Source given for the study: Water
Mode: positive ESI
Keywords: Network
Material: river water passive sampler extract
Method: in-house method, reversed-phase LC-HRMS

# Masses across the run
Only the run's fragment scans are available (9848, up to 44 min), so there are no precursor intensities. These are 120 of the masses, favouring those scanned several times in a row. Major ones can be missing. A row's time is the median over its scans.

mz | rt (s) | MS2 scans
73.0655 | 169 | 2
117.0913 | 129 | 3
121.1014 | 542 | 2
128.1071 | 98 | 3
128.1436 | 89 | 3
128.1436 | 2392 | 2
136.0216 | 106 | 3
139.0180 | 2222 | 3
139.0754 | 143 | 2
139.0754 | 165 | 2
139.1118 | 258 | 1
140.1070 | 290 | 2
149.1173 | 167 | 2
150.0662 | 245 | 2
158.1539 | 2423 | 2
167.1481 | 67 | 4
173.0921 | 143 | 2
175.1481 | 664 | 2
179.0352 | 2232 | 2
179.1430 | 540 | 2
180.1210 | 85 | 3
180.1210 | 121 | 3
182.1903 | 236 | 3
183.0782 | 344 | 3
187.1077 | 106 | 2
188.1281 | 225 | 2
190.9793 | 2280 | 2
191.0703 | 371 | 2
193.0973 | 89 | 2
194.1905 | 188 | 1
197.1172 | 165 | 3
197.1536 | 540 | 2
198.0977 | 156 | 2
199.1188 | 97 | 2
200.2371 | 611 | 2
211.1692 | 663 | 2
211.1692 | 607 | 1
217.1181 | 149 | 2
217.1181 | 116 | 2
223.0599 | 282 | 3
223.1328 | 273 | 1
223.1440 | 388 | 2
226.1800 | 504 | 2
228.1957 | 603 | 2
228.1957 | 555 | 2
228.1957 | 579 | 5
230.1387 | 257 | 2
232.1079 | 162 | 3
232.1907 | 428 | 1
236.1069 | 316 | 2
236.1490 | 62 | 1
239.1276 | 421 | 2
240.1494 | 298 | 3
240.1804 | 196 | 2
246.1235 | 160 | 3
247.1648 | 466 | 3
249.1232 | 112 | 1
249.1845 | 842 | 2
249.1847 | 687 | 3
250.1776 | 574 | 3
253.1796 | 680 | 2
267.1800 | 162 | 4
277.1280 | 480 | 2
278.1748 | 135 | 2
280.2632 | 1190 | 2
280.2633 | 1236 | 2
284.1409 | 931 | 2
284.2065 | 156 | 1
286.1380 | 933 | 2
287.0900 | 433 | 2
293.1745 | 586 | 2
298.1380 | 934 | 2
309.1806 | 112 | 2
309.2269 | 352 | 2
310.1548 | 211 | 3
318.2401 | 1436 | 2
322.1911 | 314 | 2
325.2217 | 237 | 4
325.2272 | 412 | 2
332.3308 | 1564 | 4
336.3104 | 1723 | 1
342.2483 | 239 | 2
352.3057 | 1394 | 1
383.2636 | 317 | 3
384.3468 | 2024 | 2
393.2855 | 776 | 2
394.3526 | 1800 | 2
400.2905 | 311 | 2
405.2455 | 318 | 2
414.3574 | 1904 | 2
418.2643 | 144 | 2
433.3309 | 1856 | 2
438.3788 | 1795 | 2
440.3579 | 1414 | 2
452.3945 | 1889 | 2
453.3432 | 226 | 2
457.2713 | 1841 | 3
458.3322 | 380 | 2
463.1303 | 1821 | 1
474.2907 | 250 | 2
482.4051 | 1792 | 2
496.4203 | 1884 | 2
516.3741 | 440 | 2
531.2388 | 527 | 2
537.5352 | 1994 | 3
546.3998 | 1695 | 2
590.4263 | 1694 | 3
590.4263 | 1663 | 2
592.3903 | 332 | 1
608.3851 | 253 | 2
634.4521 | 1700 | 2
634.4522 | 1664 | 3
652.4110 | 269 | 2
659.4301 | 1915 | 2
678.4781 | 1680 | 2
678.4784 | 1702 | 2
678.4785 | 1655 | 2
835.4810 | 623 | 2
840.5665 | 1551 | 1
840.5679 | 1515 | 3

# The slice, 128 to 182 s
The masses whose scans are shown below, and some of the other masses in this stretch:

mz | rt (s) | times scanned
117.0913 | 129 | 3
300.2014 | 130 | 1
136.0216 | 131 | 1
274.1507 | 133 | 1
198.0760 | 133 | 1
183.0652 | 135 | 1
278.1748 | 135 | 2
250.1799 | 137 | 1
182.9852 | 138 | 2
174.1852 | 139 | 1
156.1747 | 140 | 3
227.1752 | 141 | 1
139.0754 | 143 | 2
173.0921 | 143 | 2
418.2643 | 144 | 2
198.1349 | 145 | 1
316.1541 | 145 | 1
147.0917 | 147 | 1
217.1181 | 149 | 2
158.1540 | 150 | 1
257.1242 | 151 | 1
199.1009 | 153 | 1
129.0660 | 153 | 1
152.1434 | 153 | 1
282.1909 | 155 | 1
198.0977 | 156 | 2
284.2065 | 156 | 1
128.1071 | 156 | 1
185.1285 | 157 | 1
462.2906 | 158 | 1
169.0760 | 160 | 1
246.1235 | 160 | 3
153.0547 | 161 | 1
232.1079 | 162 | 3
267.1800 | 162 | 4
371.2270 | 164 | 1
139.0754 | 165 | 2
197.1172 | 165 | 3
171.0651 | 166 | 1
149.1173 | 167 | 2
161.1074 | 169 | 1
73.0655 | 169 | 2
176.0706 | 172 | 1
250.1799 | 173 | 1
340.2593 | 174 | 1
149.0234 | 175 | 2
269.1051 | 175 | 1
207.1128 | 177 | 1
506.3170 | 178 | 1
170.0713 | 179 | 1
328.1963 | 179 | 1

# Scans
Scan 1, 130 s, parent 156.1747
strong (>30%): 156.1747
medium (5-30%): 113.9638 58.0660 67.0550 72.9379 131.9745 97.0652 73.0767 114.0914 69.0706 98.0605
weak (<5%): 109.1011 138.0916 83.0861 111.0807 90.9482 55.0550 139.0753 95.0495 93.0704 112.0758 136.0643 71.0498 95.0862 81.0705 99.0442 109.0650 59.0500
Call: Ion formula C10H22N+; adduct and structure open. This scan alone may not settle the call.

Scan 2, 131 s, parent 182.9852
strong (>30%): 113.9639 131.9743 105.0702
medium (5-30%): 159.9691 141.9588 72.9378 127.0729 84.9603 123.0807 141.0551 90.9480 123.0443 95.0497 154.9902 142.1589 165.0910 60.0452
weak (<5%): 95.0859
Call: Likely inorganic or metal-containing ion.

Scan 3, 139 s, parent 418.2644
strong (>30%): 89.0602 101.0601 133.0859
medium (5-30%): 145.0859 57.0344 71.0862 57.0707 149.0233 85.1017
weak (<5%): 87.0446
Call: C17H40NO10+; most likely C17H36O10 as [M+NH4]+. No structure assigned. Class: Glycerolipids.
Assigned peaks: m/z 57.0344 C3H5O+; m/z 57.0707 C4H9+; m/z 71.0862 C5H11+; m/z 85.1017 C6H13+; m/z 87.0446 C4H7O2+; m/z 89.0602 C4H9O2+; m/z 101.0601 C5H9O2+; m/z 133.0859 C6H13O3+; m/z 145.0859 C7H13O3+; m/z 149.0233 C8H5O3+
Candidates for C17H36O10 [M+NH4]+, with the chance of each: 8% OCCOCCOCCOCCOCCOCC(O)COCCOCCO (in silico); 7% OCCOCCOCCOCCOCC(O)COCCOCCOCCO (in silico); 85% something else

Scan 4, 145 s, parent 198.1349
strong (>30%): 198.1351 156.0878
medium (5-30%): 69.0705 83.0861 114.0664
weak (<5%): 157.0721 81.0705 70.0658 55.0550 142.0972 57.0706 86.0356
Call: C8H16N5O+; most likely C8H15N5O as [M+H]+. No structure assigned.
Assigned peaks: m/z 55.0550 C4H7+; m/z 57.0706 C4H9+; m/z 69.0705 C5H9+; m/z 70.0658 C4H8N+; m/z 114.0664 C4H8N3O+; m/z 142.0972 C6H12N3O+; m/z 156.0878 C5H10N5O+; m/z 198.1351 C8H16N5O+ precursor
Candidates for C8H15N5O [M+H]+, with the chance of each: 11% Atrazine-2-hydroxy, CCNc1nc(O)nc(NC(C)C)n1; 89% something else

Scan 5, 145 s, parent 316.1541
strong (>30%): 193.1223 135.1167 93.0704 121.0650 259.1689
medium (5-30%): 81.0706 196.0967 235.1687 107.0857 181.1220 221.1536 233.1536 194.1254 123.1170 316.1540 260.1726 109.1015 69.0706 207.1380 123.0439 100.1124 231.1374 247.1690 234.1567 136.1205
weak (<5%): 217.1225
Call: C18H22NO4+; most likely C18H21NO4 as [M+H]+. No structure assigned.
Assigned peaks: m/z 69.0706 C5H9+; m/z 81.0706 C6H9+; m/z 93.0704 C7H9+; m/z 100.1124 C6H14N+; m/z 107.0857 C8H11+; m/z 109.1015 C8H13+; m/z 121.0650 C8H9O+; m/z 123.0439 C7H7O2+; m/z 123.1170 C9H15+; m/z 135.1167 C10H15+; m/z 181.1220 C11H17O2+; m/z 193.1223 C12H17O2+; m/z 196.0967 C10H14NO3+; m/z 207.1380 C13H19O2+; m/z 217.1225 C14H17O2+; m/z 231.1374 C15H19O2+; m/z 233.1536 C15H21O2+; m/z 316.1540 C18H22NO4+ precursor

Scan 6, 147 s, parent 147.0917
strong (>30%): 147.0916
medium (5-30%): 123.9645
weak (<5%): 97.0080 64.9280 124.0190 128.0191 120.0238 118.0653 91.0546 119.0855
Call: Best ion formula, uncertain: C9H11N2+. The call may need more than this one scan.

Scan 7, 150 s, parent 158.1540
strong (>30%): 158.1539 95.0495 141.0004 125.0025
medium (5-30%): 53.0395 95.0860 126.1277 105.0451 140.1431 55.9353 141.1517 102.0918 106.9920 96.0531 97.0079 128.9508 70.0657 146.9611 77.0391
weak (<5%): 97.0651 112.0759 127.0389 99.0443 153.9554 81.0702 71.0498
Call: Best ion formula, uncertain: C9H20NO+.

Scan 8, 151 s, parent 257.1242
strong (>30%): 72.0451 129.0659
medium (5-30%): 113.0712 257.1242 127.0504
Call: Ion formula C10H17N4O4+; adduct and structure open.
Assigned peaks: m/z 72.0451 C3H6NO+; m/z 113.0712 C5H9N2O+; m/z 127.0504 C5H7N2O2+; m/z 129.0659 C5H9N2O2+; m/z 257.1242 C10H17N4O4+ precursor

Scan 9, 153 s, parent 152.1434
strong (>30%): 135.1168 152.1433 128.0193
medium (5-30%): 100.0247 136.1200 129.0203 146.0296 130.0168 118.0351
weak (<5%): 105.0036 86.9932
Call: Ion formula C10H18N+; adduct and structure open.
Assigned peaks: m/z 135.1168 C10H15+; m/z 152.1433 C10H18N+ precursor

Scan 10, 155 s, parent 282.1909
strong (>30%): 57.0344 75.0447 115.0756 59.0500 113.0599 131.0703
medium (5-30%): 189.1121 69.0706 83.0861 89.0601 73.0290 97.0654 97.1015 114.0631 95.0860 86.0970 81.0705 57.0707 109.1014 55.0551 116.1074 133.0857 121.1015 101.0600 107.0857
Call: C12H28NO6+; most likely C12H24O6 as [M+NH4]+. No structure assigned.
Assigned peaks: m/z 55.0551 C4H7+; m/z 57.0344 C3H5O+; m/z 57.0707 C4H9+; m/z 59.0500 C3H7O+; m/z 69.0706 C5H9+; m/z 73.0290 C3H5O2+; m/z 75.0447 C3H7O2+; m/z 81.0705 C6H9+; m/z 83.0861 C6H11+; m/z 89.0601 C4H9O2+; m/z 95.0860 C7H11+; m/z 97.0654 C6H9O+; m/z 97.1015 C7H13+; m/z 101.0600 C5H9O2+; m/z 107.0857 C8H11+; m/z 109.1014 C8H13+; m/z 113.0599 C6H9O2+; m/z 115.0756 C6H11O2+; m/z 121.1015 C9H13+; m/z 131.0703 C6H11O3+; m/z 133.0857 C6H13O3+; m/z 189.1121 C9H17O4+

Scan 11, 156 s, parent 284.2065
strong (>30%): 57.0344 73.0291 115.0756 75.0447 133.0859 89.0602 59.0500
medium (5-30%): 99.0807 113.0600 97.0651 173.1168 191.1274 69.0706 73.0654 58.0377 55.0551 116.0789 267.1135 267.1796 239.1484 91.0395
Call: C12H30NO6+; most likely C12H26O6 as [M+NH4]+. No structure assigned.
Assigned peaks: m/z 55.0551 C4H7+; m/z 57.0344 C3H5O+; m/z 59.0500 C3H7O+; m/z 69.0706 C5H9+; m/z 73.0291 C3H5O2+; m/z 73.0654 C4H9O+; m/z 75.0447 C3H7O2+; m/z 89.0602 C4H9O2+; m/z 91.0395 C3H7O3+; m/z 97.0651 C6H9O+; m/z 99.0807 C6H11O+; m/z 113.0600 C6H9O2+; m/z 115.0756 C6H11O2+; m/z 133.0859 C6H13O3+; m/z 173.1168 C9H17O3+; m/z 191.1274 C9H19O4+; m/z 239.1484 C10H23O6+; m/z 267.1796 C12H27O6+
Candidates for C12H26O6 [M+NH4]+, with the chance of each: 30% 1-[2,3-bis(2-hydroxypropoxy)propoxy]propan-2-ol, CC(O)COCC(COCC(C)O)OCC(C)O; 4% 3-[2,3-bis(3-hydroxypropoxy)propoxy]propan-1-ol, OCCCOCC(COCCCO)OCCCO; 66% something else

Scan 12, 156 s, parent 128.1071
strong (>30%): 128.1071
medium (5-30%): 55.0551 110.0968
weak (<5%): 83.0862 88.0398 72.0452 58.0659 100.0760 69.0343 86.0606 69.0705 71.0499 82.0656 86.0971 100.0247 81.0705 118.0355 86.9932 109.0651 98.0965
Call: Ion formula C7H14NO+; adduct and structure open.
Assigned peaks: m/z 55.0551 C4H7+; m/z 58.0659 C3H8N+; m/z 69.0343 C4H5O+; m/z 69.0705 C5H9+; m/z 71.0499 C4H7O+; m/z 72.0452 C3H6NO+; m/z 81.0705 C6H9+; m/z 82.0656 C5H8N+; m/z 83.0862 C6H11+; m/z 86.0606 C4H8NO+; m/z 86.0971 C5H12N+; m/z 98.0965 C6H12N+; m/z 100.0760 C5H10NO+; m/z 110.0968 C7H12N+; m/z 128.1071 C7H14NO+ precursor

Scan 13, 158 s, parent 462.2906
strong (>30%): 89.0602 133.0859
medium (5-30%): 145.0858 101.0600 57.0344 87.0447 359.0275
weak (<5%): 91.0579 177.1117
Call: C19H44NO11+; most likely C19H40O11 as [M+NH4]+. No structure assigned. Class: Glycerolipids.
Assigned peaks: m/z 57.0344 C3H5O+; m/z 87.0447 C4H7O2+; m/z 89.0602 C4H9O2+; m/z 101.0600 C5H9O2+; m/z 133.0859 C6H13O3+; m/z 145.0858 C7H13O3+; m/z 177.1117 C8H17O4+
Candidates for C19H40O11 [M+NH4]+, with the chance of each: 6% OCCOCCOCCOCCOCC(O)COCCOCCOCCOCCO (in silico); 5% OCCOCCOCCOCCOCCOCC(O)COCCOCCOCCO (in silico); 89% something else

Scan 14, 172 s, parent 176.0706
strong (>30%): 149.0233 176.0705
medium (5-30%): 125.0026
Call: Best ion formula, uncertain: C10H10NO2+. Some main peaks are unassigned, so the spectrum may be mixed.

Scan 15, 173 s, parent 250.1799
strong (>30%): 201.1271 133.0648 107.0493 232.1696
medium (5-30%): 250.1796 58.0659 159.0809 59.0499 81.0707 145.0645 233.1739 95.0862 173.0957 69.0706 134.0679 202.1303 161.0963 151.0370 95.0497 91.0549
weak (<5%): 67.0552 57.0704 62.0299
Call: C15H24NO2+; most likely C15H23NO2 as [M+H]+. No structure assigned.
Assigned peaks: m/z 57.0704 C4H9+; m/z 58.0659 C3H8N+; m/z 59.0499 C3H7O+; m/z 67.0552 C5H7+; m/z 69.0706 C5H9+; m/z 81.0707 C6H9+; m/z 91.0549 C7H7+; m/z 95.0497 C6H7O+; m/z 95.0862 C7H11+; m/z 107.0493 C7H7O+; m/z 133.0648 C9H9O+; m/z 161.0963 C11H13O+; m/z 173.0957 C12H13O+; m/z 201.1271 C14H17O+; m/z 232.1696 C15H22NO+; m/z 250.1796 C15H24NO2+ precursor
Candidates for C15H23NO2 [M+H]+, with the chance of each: 41% N,O-Didesvenlafaxine, CNCC(c1ccc(O)cc1)C1(O)CCCCC1; 59% something else

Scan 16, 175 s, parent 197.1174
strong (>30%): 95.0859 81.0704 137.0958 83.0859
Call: Ion formula C11H17O3+; adduct and structure open.
Assigned peaks: m/z 81.0704 C6H9+; m/z 83.0859 C6H11+; m/z 95.0859 C7H11+; m/z 137.0958 C9H13O+

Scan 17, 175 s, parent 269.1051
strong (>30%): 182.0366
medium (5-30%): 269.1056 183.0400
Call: Best structure, with high confidence: Moclobemide, O=C(NCCN1CCOCC1)c1ccc(Cl)cc1 (C13H17ClN2O2, [M+H]+). Class: Benzene and substituted derivatives.
Assigned peaks: m/z 182.0366 C9H9ClNO+; m/z 269.1056 C13H18ClN2O2+ precursor
Candidates for C13H17ClN2O2 [M+H]+, with the chance of each: 98% Moclobemide, O=C(NCCN1CCOCC1)c1ccc(Cl)cc1; 2% something else

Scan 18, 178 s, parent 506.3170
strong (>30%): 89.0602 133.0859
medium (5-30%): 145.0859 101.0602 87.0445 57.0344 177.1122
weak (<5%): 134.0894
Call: C21H48NO12+; most likely C21H44O12 as [M+NH4]+. No structure assigned.
Assigned peaks: m/z 57.0344 C3H5O+; m/z 87.0445 C4H7O2+; m/z 89.0602 C4H9O2+; m/z 101.0602 C5H9O2+; m/z 133.0859 C6H13O3+; m/z 145.0859 C7H13O3+; m/z 177.1122 C8H17O4+
Candidates for C21H44O12 [M+NH4]+, with the chance of each: 6% OCCOCCOCCOCCOCCOCC(O)COCCOCCOCCOCCO (in silico); 6% OCCOCCOCCOCCOCCOCCOCC(O)COCCOCCOCCO (in silico); 88% something else

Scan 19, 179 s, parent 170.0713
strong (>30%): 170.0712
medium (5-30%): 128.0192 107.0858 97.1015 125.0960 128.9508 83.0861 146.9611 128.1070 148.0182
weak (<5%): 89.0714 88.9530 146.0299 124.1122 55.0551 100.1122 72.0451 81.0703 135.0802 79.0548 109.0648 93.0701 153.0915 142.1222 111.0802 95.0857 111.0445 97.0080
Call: By mass alone: 135.0802 C9H11O+, 109.0648 C7H9O+, 107.0858 C8H11+, 95.0857 C7H11+, 93.0701 C7H9+, 89.0714 C3H9N2O+.

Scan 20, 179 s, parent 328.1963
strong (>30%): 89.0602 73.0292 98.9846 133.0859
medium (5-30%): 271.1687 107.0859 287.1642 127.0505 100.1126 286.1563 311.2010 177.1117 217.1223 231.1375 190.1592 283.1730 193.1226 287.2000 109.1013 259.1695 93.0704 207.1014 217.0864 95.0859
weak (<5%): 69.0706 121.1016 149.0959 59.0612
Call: Tentatively O=COCCOCCOCCOCCOCCOCCO (C13H26O8, [M+NH4]+).
Assigned peaks: m/z 69.0706 C5H9+; m/z 73.0292 C3H5O2+; m/z 89.0602 C4H9O2+; m/z 93.0704 C7H9+; m/z 95.0859 C7H11+; m/z 107.0859 C8H11+; m/z 109.1013 C8H13+; m/z 121.1016 C9H13+; m/z 133.0859 C6H13O3+; m/z 149.0959 C10H13O+; m/z 177.1117 C8H17O4+; m/z 193.1226 C12H17O2+
Candidates for C13H26O8 [M+NH4]+, with the chance of each: 66% O=COCCOCCOCCOCCOCCOCCO; 34% something else

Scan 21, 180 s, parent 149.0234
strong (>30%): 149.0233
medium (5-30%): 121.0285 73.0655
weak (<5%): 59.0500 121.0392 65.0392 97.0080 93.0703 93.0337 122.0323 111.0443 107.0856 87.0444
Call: Ion formula C8H5O3+; adduct and structure open. May be an in-source fragment.

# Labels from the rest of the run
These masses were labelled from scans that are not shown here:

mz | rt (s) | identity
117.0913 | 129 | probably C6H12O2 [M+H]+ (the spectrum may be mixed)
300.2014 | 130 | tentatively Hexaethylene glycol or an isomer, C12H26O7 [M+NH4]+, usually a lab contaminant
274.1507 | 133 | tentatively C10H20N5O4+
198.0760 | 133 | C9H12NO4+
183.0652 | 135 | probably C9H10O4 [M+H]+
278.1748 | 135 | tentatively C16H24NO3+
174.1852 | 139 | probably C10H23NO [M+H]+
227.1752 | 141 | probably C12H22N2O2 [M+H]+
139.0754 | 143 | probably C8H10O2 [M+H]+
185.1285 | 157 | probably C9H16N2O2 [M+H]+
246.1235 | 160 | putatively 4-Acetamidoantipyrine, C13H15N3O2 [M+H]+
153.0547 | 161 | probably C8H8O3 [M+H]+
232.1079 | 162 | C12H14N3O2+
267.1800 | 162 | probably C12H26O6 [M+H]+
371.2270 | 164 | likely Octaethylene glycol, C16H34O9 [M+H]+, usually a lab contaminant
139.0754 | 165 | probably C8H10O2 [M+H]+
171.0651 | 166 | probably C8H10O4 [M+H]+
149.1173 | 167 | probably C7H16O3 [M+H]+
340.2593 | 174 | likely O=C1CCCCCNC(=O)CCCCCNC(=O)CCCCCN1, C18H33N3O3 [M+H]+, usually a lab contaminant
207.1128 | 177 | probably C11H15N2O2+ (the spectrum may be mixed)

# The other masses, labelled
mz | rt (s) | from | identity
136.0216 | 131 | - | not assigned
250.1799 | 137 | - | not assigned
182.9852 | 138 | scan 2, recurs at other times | probably an inorganic or metal-containing ion (perhaps background, or a peak's tail)
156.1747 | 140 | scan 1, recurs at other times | probably C10H22N+ (perhaps background, or a peak's tail)
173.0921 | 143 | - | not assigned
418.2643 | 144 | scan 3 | probably C17H36O10 [M+NH4]+, in a PEG-type series, so probably a contaminant
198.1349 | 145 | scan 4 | probably C8H15N5O [M+H]+
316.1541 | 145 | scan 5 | probably C18H21NO4 [M+H]+
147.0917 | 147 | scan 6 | tentatively C9H11N2+
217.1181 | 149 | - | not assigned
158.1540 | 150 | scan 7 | tentatively C9H20NO+
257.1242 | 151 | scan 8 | C10H17N4O4+
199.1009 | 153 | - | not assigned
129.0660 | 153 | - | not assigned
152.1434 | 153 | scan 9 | C10H18N+
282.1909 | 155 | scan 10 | probably C12H24O6 [M+NH4]+
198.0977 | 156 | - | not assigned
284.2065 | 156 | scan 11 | probably C12H26O6 [M+NH4]+
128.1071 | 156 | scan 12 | C7H14NO+
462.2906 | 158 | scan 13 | probably C19H40O11 [M+NH4]+, in a PEG-type series, so probably a contaminant
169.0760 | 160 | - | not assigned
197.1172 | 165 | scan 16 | C11H17O3+
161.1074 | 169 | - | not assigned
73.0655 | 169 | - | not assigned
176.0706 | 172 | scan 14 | tentatively C10H10NO2+ (the spectrum may be mixed)
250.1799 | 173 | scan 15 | probably C15H23NO2 [M+H]+
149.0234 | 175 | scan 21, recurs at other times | probably C8H5O3+ (perhaps background, or a peak's tail)
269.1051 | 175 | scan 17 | Moclobemide, C13H17ClN2O2 [M+H]+
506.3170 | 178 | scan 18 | probably C21H44O12 [M+NH4]+, in a PEG-type series, so probably a contaminant
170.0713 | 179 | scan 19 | not assigned
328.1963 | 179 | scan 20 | tentatively O=COCCOCCOCCOCCOCCOCCO, C13H26O8 [M+NH4]+, usually a lab contaminant